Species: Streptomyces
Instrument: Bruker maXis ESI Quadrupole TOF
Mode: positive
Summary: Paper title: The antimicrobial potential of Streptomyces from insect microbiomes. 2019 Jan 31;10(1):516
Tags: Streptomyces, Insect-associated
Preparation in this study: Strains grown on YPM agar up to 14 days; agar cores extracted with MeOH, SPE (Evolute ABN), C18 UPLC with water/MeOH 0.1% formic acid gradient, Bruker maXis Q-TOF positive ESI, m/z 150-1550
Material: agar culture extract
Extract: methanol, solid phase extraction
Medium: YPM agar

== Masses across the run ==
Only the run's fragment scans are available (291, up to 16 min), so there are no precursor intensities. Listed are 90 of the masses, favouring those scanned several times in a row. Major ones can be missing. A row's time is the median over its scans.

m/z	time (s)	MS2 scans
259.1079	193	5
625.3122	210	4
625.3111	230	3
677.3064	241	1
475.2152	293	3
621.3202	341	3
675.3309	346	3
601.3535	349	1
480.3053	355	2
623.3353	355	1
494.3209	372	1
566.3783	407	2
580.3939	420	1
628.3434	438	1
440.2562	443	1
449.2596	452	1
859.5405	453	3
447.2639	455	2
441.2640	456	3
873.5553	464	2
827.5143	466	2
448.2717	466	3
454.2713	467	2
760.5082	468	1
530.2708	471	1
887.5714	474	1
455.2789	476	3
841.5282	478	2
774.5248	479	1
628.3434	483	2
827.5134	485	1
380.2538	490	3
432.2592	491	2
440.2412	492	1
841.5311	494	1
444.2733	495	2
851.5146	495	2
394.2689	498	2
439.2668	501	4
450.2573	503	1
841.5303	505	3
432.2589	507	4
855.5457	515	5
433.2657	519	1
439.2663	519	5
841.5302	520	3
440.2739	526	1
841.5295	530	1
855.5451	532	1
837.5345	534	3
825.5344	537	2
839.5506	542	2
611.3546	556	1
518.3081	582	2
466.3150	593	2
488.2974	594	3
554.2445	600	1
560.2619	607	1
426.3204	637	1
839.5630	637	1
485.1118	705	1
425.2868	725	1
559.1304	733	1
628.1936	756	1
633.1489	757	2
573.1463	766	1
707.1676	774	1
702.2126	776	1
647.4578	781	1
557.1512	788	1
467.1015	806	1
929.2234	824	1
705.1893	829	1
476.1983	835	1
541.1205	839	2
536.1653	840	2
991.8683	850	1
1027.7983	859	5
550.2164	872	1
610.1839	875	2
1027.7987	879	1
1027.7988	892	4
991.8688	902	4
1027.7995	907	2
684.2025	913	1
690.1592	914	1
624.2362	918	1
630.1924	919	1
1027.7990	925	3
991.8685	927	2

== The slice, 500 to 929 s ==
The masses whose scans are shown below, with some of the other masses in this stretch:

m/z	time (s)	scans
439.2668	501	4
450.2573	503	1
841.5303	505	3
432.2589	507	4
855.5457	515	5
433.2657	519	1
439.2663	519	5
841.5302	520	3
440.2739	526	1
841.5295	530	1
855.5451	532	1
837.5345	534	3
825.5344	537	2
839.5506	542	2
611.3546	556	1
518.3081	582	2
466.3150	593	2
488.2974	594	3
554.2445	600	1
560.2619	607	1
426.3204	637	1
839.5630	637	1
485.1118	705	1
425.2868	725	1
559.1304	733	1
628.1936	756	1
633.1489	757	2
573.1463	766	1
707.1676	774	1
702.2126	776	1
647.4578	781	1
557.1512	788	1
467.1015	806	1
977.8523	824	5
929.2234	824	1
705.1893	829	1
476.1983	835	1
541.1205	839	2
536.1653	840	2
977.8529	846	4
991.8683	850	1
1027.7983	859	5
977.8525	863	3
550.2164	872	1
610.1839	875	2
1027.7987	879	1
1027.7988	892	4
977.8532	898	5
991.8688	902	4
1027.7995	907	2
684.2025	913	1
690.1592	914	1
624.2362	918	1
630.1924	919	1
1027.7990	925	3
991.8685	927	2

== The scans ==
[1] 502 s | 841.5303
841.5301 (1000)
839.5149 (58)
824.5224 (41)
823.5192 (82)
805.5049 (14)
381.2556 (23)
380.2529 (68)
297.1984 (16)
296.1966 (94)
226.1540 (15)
Likely CC(=CCC(O)C=CC(C)C(O)C=CCC(O)C=CCC(O)CC1CCCN1C(=N)N)C(O)C(C)CCC1C(C)=CC2C(O)C(O)CCC2C1(C)C(O)=C1C(=O)CNC1=O or a close isomer (C46H72N4O10, [M+H]+). Estimated probability 0.83.
Peaks: 226.1540: C11H20N3O2+; 296.1966: C15H26N3O3+; 805.5049: C46H69N4O8+ (2 H2O lost); 823.5192: C46H71N4O9+ (H2O lost); 841.5301: C46H73N4O10+ (precursor)

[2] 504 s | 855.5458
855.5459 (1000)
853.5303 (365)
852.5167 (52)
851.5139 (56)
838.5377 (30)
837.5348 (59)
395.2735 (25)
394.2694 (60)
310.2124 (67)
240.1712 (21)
Ion formula probably C47H75N4O10+.

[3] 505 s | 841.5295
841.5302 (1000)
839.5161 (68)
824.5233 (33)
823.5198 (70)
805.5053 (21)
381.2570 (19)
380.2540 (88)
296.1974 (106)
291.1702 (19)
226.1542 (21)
Likely CC(=CCC(O)C=CC(C)C(O)C=CCC(O)C=CCC(O)CC1CCCN1C(=N)N)C(O)C(C)CCC1C(C)=CC2C(O)C(O)CCC2C1(C)C(O)=C1C(=O)CNC1=O or a close isomer (C46H72N4O10, [M+H]+). Estimated probability 0.83.
Peaks: 226.1542: C11H20N3O2+; 296.1974: C15H26N3O3+; 380.2540: C20H34N3O4+; 805.5053: C46H69N4O8+ (2 H2O lost); 823.5198: C46H71N4O9+ (H2O lost); 841.5302: C46H73N4O10+ (precursor)

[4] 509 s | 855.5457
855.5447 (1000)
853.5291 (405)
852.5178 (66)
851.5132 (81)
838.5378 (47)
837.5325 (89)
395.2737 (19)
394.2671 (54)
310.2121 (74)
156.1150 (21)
Ion formula probably C47H75N4O10+.

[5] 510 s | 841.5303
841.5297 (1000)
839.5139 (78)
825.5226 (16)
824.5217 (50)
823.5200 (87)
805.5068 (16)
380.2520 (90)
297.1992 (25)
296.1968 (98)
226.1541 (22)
Likely CC(=CCC(O)C=CC(C)C(O)C=CCC(O)C=CCC(O)CC1CCCN1C(=N)N)C(O)C(C)CCC1C(C)=CC2C(O)C(O)CCC2C1(C)C(O)=C1C(=O)CNC1=O or a close isomer (C46H72N4O10, [M+H]+). Estimated probability 0.83.
Peaks: 226.1541: C11H20N3O2+; 296.1968: C15H26N3O3+; 805.5068: C46H69N4O8+ (2 H2O lost); 823.5200: C46H71N4O9+ (H2O lost); 841.5297: C46H73N4O10+ (precursor)

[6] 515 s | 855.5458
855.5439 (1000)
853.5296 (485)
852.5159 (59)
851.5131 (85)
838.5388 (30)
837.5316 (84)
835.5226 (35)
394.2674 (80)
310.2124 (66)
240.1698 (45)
Ion formula probably C47H75N4O10+.

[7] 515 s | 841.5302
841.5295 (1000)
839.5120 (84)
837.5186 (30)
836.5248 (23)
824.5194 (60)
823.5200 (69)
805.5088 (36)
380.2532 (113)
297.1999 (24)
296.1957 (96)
Likely CC(=CCC(O)C=CC(C)C(O)C=CCC(O)C=CCC(O)CC1CCCN1C(=N)N)C(O)C(C)CCC1C(C)=CC2C(O)C(O)CCC2C1(C)C(O)=C1C(=O)CNC1=O or a close isomer (C46H72N4O10, [M+H]+). Estimated probability 0.82.
Peaks: 296.1957: C15H26N3O3+; 380.2532: C20H34N3O4+; 805.5088: C46H69N4O8+ (2 H2O lost); 823.5200: C46H71N4O9+ (H2O lost); 841.5295: C46H73N4O10+ (precursor)

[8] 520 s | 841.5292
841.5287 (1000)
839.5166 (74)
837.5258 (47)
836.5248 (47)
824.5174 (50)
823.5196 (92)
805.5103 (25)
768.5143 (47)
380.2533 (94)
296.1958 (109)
Likely CC(=CCC(O)C=CC(C)C(O)C=CCC(O)C=CCC(O)CC1CCCN1C(=N)N)C(O)C(C)CCC1C(C)=CC2C(O)C(O)CCC2C1(C)C(O)=C1C(=O)CNC1=O or a close isomer (C46H72N4O10, [M+H]+). Estimated probability 0.81.
Peaks: 296.1958: C15H26N3O3+; 380.2533: C20H34N3O4+; 805.5103: C46H69N4O8+ (2 H2O lost); 823.5196: C46H71N4O9+ (H2O lost); 824.5174: C46H70N3O10+ (NH3 lost); 841.5287: C46H73N4O10+ (precursor)

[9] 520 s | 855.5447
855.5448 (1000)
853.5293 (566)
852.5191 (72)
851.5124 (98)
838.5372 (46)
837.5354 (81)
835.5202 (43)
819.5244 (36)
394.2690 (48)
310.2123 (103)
Ion formula probably C47H75N4O10+.

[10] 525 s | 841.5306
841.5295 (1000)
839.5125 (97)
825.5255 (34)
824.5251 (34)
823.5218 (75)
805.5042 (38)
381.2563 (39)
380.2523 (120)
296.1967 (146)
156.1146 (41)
Likely CC(=CCC(O)C=CC(C)C(O)C=CCC(O)C=CCC(O)CC1CCCN1C(=N)N)C(O)C(C)CCC1C(C)=CC2C(O)C(O)CCC2C1(C)C(O)=C1C(=O)CNC1=O or a close isomer (C46H72N4O10, [M+H]+). Estimated probability 0.83.
Peaks: 156.1146: C7H14N3O+; 296.1967: C15H26N3O3+; 805.5042: C46H69N4O8+ (2 H2O lost); 823.5218: C46H71N4O9+ (H2O lost); 841.5295: C46H73N4O10+ (precursor)

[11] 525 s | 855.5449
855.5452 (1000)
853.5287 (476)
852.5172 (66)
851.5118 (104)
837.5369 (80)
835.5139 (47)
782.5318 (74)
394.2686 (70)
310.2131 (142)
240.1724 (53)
Ion formula probably C47H75N4O10+.

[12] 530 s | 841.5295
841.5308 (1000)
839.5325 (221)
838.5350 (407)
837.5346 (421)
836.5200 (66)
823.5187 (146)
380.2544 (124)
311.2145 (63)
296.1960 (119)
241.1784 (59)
Ion C46H73N4O10+, likely [M+H]+ of C46H72N4O10; structure open.

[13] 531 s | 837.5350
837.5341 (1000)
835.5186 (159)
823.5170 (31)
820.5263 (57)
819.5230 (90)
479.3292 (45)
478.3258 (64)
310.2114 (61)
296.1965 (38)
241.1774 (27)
Ion formula probably C47H73N4O9+. Estimated probability 0.87.
Peaks: 296.1965: C15H26N3O3+; 310.2114: C16H28N3O3+; 478.3258: C26H44N3O5+; 819.5230: C47H71N4O8+ (H2O lost); 823.5170: C46H71N4O9+ (CH2 lost); 837.5341: C47H73N4O9+ (precursor)

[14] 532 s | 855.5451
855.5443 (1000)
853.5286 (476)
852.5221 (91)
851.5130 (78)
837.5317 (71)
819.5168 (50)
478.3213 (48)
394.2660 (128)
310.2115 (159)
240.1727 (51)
Ion formula probably C47H75N4O10+.

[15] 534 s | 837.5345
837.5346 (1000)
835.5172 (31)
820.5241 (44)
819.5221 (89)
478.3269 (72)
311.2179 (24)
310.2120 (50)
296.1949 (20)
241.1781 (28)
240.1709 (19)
Tentatively CC(=CCC(O)CC1CCCN1C(=N)N)C(O)CC=CC(O)C(C)C=CC(O)CC=C(C)C(O)C(C)C=CC1C(C)=CC2C(O)CCCC2C1(C)C(=O)C1=C(O)CNC1=O or a related isomer (C47H72N4O9, [M+H]+). Estimated probability 0.68.
Peaks: 240.1709: C12H22N3O2+; 241.1781: C14H25O3+; 310.2120: C16H28N3O3+; 478.3269: C26H44N3O5+; 819.5221: C47H71N4O8+ (H2O lost); 837.5346: C47H73N4O9+ (precursor)

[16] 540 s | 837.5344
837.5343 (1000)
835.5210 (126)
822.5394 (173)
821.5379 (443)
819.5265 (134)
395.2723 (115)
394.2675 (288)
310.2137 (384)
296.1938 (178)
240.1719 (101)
Ion formula probably C47H73N4O9+. Estimated probability 0.52.
Ranked candidates: CC(=CCC(O)CC1CCCN1C(=N)N)C(O)CC=CC(O)C(C)C=CC(O)CC=C(C)C(O)C(C)C=CC1C(C)=CC2C(O)CCCC2C1(C)C(=O)C1C(=O)CNC1=O as [M+H]+: 18%; Lydicamycin, CC(=CCC(O)CC1CCCN1C(=N)N)C(O)CC=CC(O)C(C)C=CC(O)CC=C(C)C(O)C(C)CCC1C(C)=CC2C(O)C(O)CCC2C1(C)C(O)=C1C(=O)CNC1=O as [M+H-H2O]+: 13%; CC(=CCC(O)CC1CCCN1C(=N)N)C(O)CC=CC(O)C(C)C=CC(O)CC=C(C)C(O)C(C)C=CC1C(C)=CC2C(O)CCCC2C1(C)C(O)=C1C(=O)CNC1=O as [M+H]+: 11%; CC(=CCC(O)CC1CCCN1C(=N)N)C(O)CC=CC(O)C(C)C=CC(O)CC=C(C)C(O)C(C)C=CC1C(C)=CC2C(O)CCCC2C1(C)C(=O)C1=C(O)CNC1=O as [M+H]+: 7%; something else: 51%
Peaks: 240.1719: C12H22N3O2+; 310.2137: C16H28N3O3+; 819.5265: C47H71N4O8+ (H2O lost); 837.5343: C47H73N4O9+ (precursor)

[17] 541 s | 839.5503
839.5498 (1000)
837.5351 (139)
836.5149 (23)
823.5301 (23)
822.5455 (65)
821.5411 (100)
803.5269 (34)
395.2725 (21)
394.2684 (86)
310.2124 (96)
Ion C47H75N4O9+, likely [M+H]+ of C47H74N4O9; structure open. Estimated probability 0.85.
Ranked candidates for C47H74N4O9 [M+H]+: CC(=CCC(O)CC1CCCN1C(=N)N)C(O)CC=CC(O)C(C)C=CC(O)CC=C(C)C(O)C(C)CCC1C(C)=CC2C(O)CCCC2C1(C)C(O)=C1C(=O)CNC1=O: 48%; CC(=CCC(O)CC1CCCN1C(=N)N)C(O)CC=CC(O)C(C)C=CC(O)CC=C(C)C(O)C(C)CCC1C(C)=CC2CC(O)CCC2C1(C)C(O)=C1C(=O)CNC1=O: 16%; something else: 36%
Peaks: 310.2124: C16H28N3O3+; 803.5269: C47H71N4O7+ (2 H2O lost); 821.5411: C47H73N4O8+ (H2O lost); 823.5301: C46H71N4O9+ (CH4 lost); 839.5498: C47H75N4O9+ (precursor)

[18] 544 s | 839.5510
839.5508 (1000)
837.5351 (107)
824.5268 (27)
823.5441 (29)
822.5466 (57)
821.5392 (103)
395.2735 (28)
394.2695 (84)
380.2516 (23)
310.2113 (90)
Ion C47H75N4O9+, likely [M+H]+ of C47H74N4O9; structure open. Estimated probability 0.84.
Ranked candidates for C47H74N4O9 [M+H]+: CC(=CCC(O)CC1CCCN1C(=N)N)C(O)CC=CC(O)C(C)C=CC(O)CC=C(C)C(O)C(C)CCC1C(C)=CC2C(O)CCCC2C1(C)C(O)=C1C(=O)CNC1=O: 48%; CC(=CCC(O)CC1CCCN1C(=N)N)C(O)CC=CC(O)C(C)C=CC(O)CC=C(C)C(O)C(C)CCC1C(C)=CC2CC(O)CCC2C1(C)C(O)=C1C(=O)CNC1=O: 16%; something else: 36%
Peaks: 310.2113: C16H28N3O3+; 394.2695: C21H36N3O4+; 821.5392: C47H73N4O8+ (H2O lost); 839.5508: C47H75N4O9+ (precursor)

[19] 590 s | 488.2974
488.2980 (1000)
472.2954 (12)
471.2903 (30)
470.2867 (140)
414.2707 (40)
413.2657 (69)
Likely glycocholic acid, CC(CCC(=O)NCC(=O)O)C1CCC2C3C(O)CC4CC(O)CCC4(C)C3CC(O)C12C or a close isomer (C26H43NO6, [M+Na]+). Estimated probability 0.81. Likely class: Steroids and steroid derivatives.
Ranked candidates for C26H43NO6 [M+Na]+: glycocholic acid, CC(CCC(=O)NCC(=O)O)C1CCC2C3C(O)CC4CC(O)CCC4(C)C3CC(O)C12C: 39%; CC(CCC(=O)NCC(=O)O)C1CCC2C3CC(O)C4CC(O)CCC4(C)C3CC(O)C12C: 11%; CC(CCC(=O)NCC(=O)O)C1CCC2C3(O)CCC4CC(O)CCC4(C)C3CC(O)C12C: 5%; something else: 45%
Peaks: 413.2657: C24H38NaO4+ (C2H5NO2 lost); 470.2867: C26H41NNaO5+ (H2O lost); 488.2980: C26H43NNaO6+ (precursor)

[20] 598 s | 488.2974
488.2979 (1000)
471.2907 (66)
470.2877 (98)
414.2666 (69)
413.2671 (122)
Likely glycocholic acid, CC(CCC(=O)NCC(=O)O)C1CCC2C3C(O)CC4CC(O)CCC4(C)C3CC(O)C12C or a close isomer (C26H43NO6, [M+Na]+). Estimated probability 0.81. Likely class: Steroids and steroid derivatives.
Ranked candidates for C26H43NO6 [M+Na]+: glycocholic acid, CC(CCC(=O)NCC(=O)O)C1CCC2C3C(O)CC4CC(O)CCC4(C)C3CC(O)C12C: 39%; CC(CCC(=O)NCC(=O)O)C1CCC2C3CC(O)C4CC(O)CCC4(C)C3CC(O)C12C: 11%; CC(CCC(=O)NCC(=O)O)C1CCC2C3(O)CCC4CC(O)CCC4(C)C3CC(O)C12C: 5%; something else: 45%
Peaks: 413.2671: C24H38NaO4+ (C2H5NO2 lost); 470.2877: C26H41NNaO5+ (H2O lost); 488.2979: C26H43NNaO6+ (precursor)

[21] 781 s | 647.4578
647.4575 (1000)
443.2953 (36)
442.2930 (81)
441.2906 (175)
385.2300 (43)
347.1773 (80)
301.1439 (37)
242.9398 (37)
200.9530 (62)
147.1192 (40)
Tentatively Irgafos 168, CC(C)(C)c1ccc(OP(Oc2ccc(C(C)(C)C)cc2C(C)(C)C)Oc2ccc(C(C)(C)C)cc2C(C)(C)C)c(C(C)(C)C)c1 or a related isomer (C42H63O3P, [M+H]+).

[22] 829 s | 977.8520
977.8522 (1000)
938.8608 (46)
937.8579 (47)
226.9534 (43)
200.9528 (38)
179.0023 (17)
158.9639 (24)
Likely siloxane background ion. A better scan would help confirm this. Estimated probability 0.93.

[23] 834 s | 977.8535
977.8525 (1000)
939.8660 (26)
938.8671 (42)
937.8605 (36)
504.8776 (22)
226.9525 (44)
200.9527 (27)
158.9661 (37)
Likely siloxane background ion. A better scan would help confirm this. Estimated probability 0.92.

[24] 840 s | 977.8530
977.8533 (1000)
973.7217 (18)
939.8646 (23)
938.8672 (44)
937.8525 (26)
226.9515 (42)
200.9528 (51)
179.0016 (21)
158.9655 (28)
Likely siloxane background ion. A better scan would help confirm this. Estimated probability 0.93.

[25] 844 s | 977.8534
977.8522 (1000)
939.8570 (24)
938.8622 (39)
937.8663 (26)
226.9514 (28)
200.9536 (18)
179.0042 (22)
Likely siloxane background ion. A better scan would help confirm this. Estimated probability 0.93.

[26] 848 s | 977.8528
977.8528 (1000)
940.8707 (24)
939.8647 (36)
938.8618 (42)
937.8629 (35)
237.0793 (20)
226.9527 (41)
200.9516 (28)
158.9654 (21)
Likely siloxane background ion. A better scan would help confirm this. Estimated probability 0.93.

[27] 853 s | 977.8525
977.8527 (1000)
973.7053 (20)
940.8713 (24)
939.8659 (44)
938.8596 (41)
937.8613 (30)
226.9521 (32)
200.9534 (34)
Likely siloxane background ion. A better scan would help confirm this. Estimated probability 0.93.

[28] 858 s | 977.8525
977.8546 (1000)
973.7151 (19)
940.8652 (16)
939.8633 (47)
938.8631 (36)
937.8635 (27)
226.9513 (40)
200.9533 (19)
Likely siloxane background ion. A better scan would help confirm this. Estimated probability 0.93.

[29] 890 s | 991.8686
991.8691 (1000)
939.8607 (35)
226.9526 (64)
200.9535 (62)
Likely siloxane background ion. A better scan would help confirm this. Estimated probability 0.93.

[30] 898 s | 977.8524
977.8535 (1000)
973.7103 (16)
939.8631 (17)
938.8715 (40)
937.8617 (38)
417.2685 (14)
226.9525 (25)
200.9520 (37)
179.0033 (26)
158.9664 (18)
Likely siloxane background ion. A better scan would help confirm this. Estimated probability 0.93.

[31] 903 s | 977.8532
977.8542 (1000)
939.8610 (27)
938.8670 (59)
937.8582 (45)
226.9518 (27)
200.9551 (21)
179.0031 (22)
Likely siloxane background ion. A better scan would help confirm this. Estimated probability 0.91.

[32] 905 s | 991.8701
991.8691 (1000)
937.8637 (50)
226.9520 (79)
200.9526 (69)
Likely siloxane background ion. A better scan would help confirm this. Estimated probability 0.93.

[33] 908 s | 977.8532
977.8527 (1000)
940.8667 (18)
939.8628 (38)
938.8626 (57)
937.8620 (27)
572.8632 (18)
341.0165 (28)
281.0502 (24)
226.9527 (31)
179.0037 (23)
Likely siloxane background ion. A better scan would help confirm this. Estimated probability 0.93.

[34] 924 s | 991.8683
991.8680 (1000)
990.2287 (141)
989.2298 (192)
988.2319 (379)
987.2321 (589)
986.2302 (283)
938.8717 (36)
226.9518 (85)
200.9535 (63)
Likely siloxane background ion. A better scan would help confirm this. Estimated probability 0.93.

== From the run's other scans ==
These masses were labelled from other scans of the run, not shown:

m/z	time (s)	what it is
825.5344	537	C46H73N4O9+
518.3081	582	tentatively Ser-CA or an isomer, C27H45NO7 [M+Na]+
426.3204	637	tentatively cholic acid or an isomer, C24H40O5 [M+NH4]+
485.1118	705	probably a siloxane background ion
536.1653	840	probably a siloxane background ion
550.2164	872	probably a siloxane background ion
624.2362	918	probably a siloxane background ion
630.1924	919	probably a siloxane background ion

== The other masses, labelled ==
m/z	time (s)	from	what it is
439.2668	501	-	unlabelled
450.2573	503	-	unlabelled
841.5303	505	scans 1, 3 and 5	likely CC(=CCC(O)C=CC(C)C(O)C=CCC(O)C=CCC(O)CC1CCCN1C(=N)N)C(O)C(C)CCC1C(C)=CC2C(O)C(O)CCC2C1(C)C(O)=C1C(=O)CNC1=O or an isomer, C46H72N4O10 [M+H]+
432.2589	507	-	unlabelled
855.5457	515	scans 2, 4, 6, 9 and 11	tentatively C47H75N4O10+
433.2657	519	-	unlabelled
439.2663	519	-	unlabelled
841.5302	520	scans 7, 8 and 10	likely CC(=CCC(O)C=CC(C)C(O)C=CCC(O)C=CCC(O)CC1CCCN1C(=N)N)C(O)C(C)CCC1C(C)=CC2C(O)C(O)CCC2C1(C)C(O)=C1C(=O)CNC1=O or an isomer, C46H72N4O10 [M+H]+
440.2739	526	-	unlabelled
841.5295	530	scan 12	probably C46H72N4O10 [M+H]+
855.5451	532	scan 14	tentatively C47H75N4O10+
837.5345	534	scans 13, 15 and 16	tentatively CC(=CCC(O)CC1CCCN1C(=N)N)C(O)CC=CC(O)C(C)C=CC(O)CC=C(C)C(O)C(C)C=CC1C(C)=CC2C(O)CCCC2C1(C)C(=O)C1=C(O)CNC1=O or an isomer, C47H72N4O9 [M+H]+
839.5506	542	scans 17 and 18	probably C47H74N4O9 [M+H]+
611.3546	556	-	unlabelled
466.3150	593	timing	probably [M+H]+ of the molecule that gives 488.2974 (likely glycocholic acid or an isomer)
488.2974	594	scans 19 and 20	likely glycocholic acid or an isomer, C26H43NO6 [M+Na]+
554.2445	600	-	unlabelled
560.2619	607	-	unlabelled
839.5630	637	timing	probably [2M+Na]+ of the molecule that gives 426.3204 (tentatively cholic acid or an isomer)
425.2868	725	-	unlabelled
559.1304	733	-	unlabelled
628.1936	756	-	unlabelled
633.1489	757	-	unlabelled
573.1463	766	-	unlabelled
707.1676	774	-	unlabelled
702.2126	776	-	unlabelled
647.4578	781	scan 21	tentatively Irgafos 168 or an isomer, C42H63O3P [M+H]+, usually a lab contaminant
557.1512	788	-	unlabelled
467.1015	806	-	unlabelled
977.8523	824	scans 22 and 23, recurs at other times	probably a siloxane background ion (perhaps background, or a peak's tail)
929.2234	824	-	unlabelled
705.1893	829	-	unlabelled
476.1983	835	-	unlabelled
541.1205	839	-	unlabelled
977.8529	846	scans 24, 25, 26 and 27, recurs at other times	probably a siloxane background ion (perhaps background, or a peak's tail)
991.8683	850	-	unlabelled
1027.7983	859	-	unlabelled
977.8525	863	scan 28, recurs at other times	probably a siloxane background ion (perhaps background, or a peak's tail)
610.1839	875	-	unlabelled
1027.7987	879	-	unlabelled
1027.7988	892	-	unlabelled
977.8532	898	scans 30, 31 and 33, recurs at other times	probably a siloxane background ion (perhaps background, or a peak's tail)
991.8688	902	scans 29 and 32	probably a siloxane background ion
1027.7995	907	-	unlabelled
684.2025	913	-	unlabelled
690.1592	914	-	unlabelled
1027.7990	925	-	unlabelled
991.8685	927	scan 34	probably a siloxane background ion

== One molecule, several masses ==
- At 594 s, 2 masses probably come from one molecule, likely glycocholic acid or an isomer (C26H43NO6): 488.2974 [M+Na]+ and 466.3150 [M+H]+.
- At 637 s, 2 masses probably come from one molecule, tentatively cholic acid or an isomer (C24H40O5): 426.3204 [M+NH4]+ and 839.5630 [2M+Na]+.